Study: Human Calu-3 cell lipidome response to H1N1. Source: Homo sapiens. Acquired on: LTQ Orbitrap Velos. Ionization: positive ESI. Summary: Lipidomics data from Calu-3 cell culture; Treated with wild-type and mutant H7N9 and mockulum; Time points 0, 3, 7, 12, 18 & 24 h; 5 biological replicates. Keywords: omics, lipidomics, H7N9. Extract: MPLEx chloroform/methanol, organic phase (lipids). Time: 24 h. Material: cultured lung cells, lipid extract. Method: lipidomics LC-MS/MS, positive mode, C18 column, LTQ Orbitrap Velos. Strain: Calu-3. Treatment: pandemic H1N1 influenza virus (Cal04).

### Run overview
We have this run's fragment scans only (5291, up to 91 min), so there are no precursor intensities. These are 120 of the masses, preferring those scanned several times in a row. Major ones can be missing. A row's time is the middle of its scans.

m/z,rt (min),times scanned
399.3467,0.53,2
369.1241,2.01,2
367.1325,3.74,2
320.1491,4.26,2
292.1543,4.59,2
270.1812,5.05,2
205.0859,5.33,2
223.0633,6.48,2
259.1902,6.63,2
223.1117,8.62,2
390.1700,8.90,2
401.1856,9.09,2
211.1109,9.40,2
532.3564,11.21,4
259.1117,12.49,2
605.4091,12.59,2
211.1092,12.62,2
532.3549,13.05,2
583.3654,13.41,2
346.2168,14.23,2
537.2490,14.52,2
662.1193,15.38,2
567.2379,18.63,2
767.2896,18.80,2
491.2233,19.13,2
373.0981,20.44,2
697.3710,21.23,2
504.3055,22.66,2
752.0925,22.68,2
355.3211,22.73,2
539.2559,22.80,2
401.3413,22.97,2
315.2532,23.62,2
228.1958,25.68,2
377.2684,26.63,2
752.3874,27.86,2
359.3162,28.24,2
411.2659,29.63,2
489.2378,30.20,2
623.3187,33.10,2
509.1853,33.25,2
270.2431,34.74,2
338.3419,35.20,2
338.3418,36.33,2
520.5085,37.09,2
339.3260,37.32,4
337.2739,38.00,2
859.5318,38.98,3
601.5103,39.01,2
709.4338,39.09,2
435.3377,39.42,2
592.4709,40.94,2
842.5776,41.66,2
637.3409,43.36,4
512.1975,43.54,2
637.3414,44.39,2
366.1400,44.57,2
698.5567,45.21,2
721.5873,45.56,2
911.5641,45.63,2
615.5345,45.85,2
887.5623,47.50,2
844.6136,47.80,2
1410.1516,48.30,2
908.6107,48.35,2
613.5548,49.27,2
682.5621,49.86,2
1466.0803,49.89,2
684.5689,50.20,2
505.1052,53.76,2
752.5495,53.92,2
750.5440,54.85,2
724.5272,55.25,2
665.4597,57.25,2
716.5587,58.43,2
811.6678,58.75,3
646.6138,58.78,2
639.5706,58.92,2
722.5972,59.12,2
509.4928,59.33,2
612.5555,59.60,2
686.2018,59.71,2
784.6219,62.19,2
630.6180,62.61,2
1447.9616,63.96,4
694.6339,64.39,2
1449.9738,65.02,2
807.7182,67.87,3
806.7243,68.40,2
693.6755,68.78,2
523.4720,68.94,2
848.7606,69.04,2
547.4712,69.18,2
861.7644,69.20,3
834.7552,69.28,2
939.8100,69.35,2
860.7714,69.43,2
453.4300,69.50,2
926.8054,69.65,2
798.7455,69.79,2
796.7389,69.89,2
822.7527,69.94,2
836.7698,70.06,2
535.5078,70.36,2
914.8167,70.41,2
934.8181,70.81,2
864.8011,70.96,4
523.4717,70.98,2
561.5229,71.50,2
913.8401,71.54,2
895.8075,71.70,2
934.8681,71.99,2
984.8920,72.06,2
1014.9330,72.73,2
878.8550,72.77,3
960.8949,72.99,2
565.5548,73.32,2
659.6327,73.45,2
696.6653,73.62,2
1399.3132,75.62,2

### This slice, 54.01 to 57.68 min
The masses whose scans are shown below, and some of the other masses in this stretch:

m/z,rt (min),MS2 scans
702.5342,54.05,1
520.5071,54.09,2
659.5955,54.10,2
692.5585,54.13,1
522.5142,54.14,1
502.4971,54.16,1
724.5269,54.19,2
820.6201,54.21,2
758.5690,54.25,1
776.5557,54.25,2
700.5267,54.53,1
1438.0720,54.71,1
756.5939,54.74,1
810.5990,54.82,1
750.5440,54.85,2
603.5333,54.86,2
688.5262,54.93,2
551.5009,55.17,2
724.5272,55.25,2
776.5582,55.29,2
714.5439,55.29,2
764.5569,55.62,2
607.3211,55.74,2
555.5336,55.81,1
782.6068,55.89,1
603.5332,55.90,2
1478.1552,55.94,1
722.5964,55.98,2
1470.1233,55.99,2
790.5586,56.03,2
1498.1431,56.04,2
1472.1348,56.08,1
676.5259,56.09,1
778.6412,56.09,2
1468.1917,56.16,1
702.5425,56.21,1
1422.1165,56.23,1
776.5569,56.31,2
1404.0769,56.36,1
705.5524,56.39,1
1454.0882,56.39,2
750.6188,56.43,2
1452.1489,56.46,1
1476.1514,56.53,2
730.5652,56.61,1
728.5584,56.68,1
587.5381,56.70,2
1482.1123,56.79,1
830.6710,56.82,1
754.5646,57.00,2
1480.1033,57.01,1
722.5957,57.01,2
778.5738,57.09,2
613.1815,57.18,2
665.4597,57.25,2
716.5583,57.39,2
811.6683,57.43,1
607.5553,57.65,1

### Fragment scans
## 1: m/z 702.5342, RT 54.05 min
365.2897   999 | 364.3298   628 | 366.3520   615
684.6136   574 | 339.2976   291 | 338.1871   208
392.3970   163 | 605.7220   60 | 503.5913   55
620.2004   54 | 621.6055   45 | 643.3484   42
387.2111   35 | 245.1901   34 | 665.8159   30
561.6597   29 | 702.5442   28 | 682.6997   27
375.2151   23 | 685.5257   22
Ion formula probably C39H75NO7P+. The selected precursor is its M+2 isotope peak.

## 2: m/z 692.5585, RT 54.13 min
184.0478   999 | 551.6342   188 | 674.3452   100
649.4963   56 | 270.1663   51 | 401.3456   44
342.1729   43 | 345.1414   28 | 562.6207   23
Ion formula probably C38H79NO7P+. This scan alone may not settle the call.

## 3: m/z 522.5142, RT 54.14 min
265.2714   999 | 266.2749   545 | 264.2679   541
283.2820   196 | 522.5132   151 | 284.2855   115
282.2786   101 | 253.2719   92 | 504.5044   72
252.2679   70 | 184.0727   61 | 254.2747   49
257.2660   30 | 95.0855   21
Ion formula probably C34H66NO2+. The selected precursor is its M+2 isotope peak.

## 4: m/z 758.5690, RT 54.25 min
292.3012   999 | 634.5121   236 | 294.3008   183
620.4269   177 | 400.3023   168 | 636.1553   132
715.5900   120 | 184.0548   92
Ion formula probably C42H81NO8P+. This scan alone may not settle the call.
Candidates for C42H80NO8P [M+H]+, with the chance of each:
- CCCCCCCC=CCCCCCCCC(=O)NCCOP(=O)(O)OCC(O)COC(=O)CCCCCCCCCC=CCCCCCCCC: 0.11
- something else: 0.89
Fragment ions:
- 292.3012 C20H38N+
- 620.4269 C32H63NO8P+

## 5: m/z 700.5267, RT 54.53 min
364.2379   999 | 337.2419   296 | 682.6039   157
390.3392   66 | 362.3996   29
Ion formula probably C39H75NO7P+. This scan alone may not settle the call.

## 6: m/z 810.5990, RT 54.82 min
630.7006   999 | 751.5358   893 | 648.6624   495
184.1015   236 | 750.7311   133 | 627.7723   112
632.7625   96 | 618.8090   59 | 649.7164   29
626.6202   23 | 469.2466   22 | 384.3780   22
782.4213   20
The ion is C46H85NO8P+. This scan alone may not settle the call. Much of the strong signal is not assigned to this ion.

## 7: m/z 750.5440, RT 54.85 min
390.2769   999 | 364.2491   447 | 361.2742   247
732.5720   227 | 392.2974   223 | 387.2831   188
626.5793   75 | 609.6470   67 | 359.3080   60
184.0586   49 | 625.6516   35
Ion formula probably C43H77NO7P+.
Fragment ions:
- 361.2742 C23H37O3+
- 364.2491 C21H34NO4+

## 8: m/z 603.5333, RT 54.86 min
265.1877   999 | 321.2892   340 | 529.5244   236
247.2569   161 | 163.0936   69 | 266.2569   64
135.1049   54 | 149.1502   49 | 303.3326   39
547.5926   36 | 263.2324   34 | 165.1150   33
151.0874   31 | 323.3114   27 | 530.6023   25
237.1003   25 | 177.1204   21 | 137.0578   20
The ion is C39H71O4+. This scan alone may not settle the call.

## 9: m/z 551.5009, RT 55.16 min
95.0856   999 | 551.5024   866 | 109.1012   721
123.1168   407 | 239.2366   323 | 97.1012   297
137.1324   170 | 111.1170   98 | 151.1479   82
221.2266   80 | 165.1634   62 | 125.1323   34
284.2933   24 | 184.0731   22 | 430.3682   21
The ion is C35H67O4+. Likely class: Glycerolipids.
Fragment ions:
- 95.0856 C7H11+
- 97.1012 C7H13+
- 109.1012 C8H13+
- 111.1170 C8H15+
- 123.1168 C9H15+
- 137.1324 C10H17+
- 151.1479 C11H19+
- 165.1634 C12H21+
- 221.2266 C16H29+
- 239.2366 C16H31O+
- 551.5024 precursor

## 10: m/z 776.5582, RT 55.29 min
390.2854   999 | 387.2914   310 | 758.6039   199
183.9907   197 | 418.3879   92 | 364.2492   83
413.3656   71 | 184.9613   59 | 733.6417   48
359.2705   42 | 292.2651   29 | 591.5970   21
Ion formula probably C45H79NO7P+.

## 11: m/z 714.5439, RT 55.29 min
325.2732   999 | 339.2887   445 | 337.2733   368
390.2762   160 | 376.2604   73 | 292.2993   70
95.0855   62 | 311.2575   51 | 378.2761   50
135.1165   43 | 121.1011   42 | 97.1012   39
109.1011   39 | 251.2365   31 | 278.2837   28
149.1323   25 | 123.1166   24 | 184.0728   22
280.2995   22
Ion C40H77NO7P+, likely [M+H]+ of C40H76NO7P; structure open.
Fragment ions:
- 95.0855 C7H11+
- 121.1011 C9H13+
- 135.1165 C10H15+
- 292.2993 C20H38N+
- 311.2575 C19H35O3+
- 325.2732 C20H37O3+
- 337.2733 C21H37O3+
- 339.2887 C21H39O3+
- 376.2604 C19H39NO4P+
- 378.2761 C19H41NO4P+
- 390.2762 C20H41NO4P+

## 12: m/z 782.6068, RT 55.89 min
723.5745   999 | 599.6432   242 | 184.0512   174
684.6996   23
Ion formula probably C45H85NO7P+. This scan alone may not settle the call.

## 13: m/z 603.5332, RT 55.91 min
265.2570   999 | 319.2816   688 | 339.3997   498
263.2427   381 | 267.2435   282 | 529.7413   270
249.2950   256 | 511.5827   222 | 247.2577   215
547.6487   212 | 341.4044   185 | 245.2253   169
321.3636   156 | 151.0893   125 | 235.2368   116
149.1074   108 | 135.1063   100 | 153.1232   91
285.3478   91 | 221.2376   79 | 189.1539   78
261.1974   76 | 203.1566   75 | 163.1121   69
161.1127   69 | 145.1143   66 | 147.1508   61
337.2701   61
The ion is C39H71O4+. This scan alone may not settle the call.

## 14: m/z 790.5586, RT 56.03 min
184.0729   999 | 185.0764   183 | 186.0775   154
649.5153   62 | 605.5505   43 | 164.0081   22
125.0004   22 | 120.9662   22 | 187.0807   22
Tentatively the lipid PS 36:1 (C42H80NO10P, [M+H]+). This spectrum alone may not be enough to confirm it.
Fragment ions:
- 184.0729 C5H15NO4P+
- 605.5505 C39H73O4+
- 649.5153 C36H74O7P+

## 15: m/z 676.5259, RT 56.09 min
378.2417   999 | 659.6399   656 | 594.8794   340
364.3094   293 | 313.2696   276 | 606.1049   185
Tentatively the lipid PE O-32:1 (C37H74NO7P, [M+H]+).

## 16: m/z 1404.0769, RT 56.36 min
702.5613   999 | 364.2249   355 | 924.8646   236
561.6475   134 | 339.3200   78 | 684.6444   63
Ion formula probably C78H153N2O14P2+. This ion alone may not settle the call. Much of the strong signal is not assigned to this ion.

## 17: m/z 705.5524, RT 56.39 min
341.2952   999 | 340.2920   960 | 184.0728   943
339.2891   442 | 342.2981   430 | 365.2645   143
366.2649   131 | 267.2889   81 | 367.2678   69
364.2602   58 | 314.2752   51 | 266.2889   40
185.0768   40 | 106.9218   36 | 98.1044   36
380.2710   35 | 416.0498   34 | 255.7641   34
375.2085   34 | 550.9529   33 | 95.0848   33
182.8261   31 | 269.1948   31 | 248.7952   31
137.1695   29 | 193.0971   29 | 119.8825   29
Tentatively the lipid PE-Cer 36:1;O3 (C38H77N2O7P, [M+H]+).
Fragment ions:
- 184.0728 C5H15NO4P+
- 339.2891 C21H39O3+
- 364.2602 C18H39NO4P+
- 366.2649 C21H36NO4+

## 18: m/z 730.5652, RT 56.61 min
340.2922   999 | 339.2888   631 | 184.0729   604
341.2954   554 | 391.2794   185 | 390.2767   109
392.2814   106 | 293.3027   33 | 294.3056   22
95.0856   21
Ion formula probably C41H79NO7P+. The selected precursor is its M+2 isotope peak.

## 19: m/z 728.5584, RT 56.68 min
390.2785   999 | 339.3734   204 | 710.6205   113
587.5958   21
Probably PE 36:1, C41H80NO8P, as [M+H-H2O]+.

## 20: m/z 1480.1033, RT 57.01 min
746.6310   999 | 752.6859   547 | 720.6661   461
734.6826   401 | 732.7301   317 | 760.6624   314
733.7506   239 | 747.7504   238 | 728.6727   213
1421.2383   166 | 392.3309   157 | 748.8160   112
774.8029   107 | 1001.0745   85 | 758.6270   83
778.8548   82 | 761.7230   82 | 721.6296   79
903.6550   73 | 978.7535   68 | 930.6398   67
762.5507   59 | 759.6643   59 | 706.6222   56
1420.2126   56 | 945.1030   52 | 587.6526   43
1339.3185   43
Ion formula probably C84H157N2O14P2+. This ion alone may not settle the call. Much of the strong signal is not assigned to this ion.

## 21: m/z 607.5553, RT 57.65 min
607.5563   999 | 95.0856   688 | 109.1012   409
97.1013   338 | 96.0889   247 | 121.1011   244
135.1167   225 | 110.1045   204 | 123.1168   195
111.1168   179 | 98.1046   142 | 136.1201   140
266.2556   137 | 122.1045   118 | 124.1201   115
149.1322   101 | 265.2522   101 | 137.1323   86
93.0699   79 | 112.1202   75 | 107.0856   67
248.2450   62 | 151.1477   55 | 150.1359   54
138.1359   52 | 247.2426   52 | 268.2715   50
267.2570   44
Small ions: 151.1477 C11H19+, 149.1322 C11H17+, 137.1323 C10H17+, 135.1167 C10H15+, 123.1168 C9H15+, 121.1011 C9H13+, 111.1168 C8H15+, 109.1012 C8H13+, 107.0856 C8H11+, 97.1013 C7H13+, 95.0856 C7H11+, 93.0699 C7H9+. Formula: undetermined. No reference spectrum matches.

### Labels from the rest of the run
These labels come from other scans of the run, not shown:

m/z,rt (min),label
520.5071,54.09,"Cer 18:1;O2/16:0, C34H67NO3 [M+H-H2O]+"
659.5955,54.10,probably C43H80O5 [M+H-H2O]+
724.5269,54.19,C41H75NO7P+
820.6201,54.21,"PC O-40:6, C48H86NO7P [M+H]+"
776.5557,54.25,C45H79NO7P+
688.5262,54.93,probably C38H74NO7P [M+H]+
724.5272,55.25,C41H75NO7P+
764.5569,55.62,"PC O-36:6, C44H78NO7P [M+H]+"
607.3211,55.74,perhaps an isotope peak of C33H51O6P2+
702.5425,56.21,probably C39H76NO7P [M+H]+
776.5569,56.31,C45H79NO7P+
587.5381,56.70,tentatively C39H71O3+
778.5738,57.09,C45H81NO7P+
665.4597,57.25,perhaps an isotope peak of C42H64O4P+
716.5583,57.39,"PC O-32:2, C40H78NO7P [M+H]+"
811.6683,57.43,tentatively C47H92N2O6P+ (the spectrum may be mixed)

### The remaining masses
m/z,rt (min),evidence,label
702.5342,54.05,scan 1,perhaps an isotope peak of C39H75NO7P+
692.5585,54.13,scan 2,tentatively C38H79NO7P+
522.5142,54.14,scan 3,perhaps an isotope peak of C34H66NO2+
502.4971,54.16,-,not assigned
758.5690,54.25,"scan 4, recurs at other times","tentatively C42H81NO8P+ (perhaps background, or a peak's tail)"
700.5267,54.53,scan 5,tentatively C39H75NO7P+
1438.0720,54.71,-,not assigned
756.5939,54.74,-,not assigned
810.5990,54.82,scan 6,probably C46H85NO8P+ (the spectrum may be mixed)
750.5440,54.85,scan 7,tentatively C43H77NO7P+
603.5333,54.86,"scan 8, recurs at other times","probably C39H71O4+ (perhaps background, or a peak's tail)"
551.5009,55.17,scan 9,C35H67O4+
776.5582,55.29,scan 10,tentatively C45H79NO7P+
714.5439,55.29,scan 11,probably C40H76NO7P [M+H]+
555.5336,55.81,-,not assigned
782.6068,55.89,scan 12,tentatively C45H85NO7P+
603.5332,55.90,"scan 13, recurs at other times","probably C39H71O4+ (perhaps background, or a peak's tail)"
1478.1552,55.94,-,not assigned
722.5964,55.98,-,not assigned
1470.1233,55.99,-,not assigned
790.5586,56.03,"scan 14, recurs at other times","tentatively PS 36:1, C42H80NO10P [M+H]+ (perhaps background, or a peak's tail)"
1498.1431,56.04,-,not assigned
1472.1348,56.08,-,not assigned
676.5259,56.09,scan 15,"tentatively PE O-32:1, C37H74NO7P [M+H]+"
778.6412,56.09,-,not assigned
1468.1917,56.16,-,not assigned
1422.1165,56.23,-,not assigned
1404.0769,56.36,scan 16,tentatively C78H153N2O14P2+ (the spectrum may be mixed)
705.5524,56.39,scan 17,"tentatively PE-Cer 36:1;O3, C38H77N2O7P [M+H]+"
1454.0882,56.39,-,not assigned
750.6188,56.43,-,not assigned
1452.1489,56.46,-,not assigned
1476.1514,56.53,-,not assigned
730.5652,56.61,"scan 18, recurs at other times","perhaps an isotope peak of C41H79NO7P+ (perhaps background, or a peak's tail)"
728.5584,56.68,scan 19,"likely PE 36:1, C41H80NO8P [M+H-H2O]+"
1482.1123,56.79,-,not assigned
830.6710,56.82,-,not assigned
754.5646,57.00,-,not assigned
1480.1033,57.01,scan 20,tentatively C84H157N2O14P2+ (the spectrum may be mixed)
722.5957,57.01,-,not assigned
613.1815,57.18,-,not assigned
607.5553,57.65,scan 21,not assigned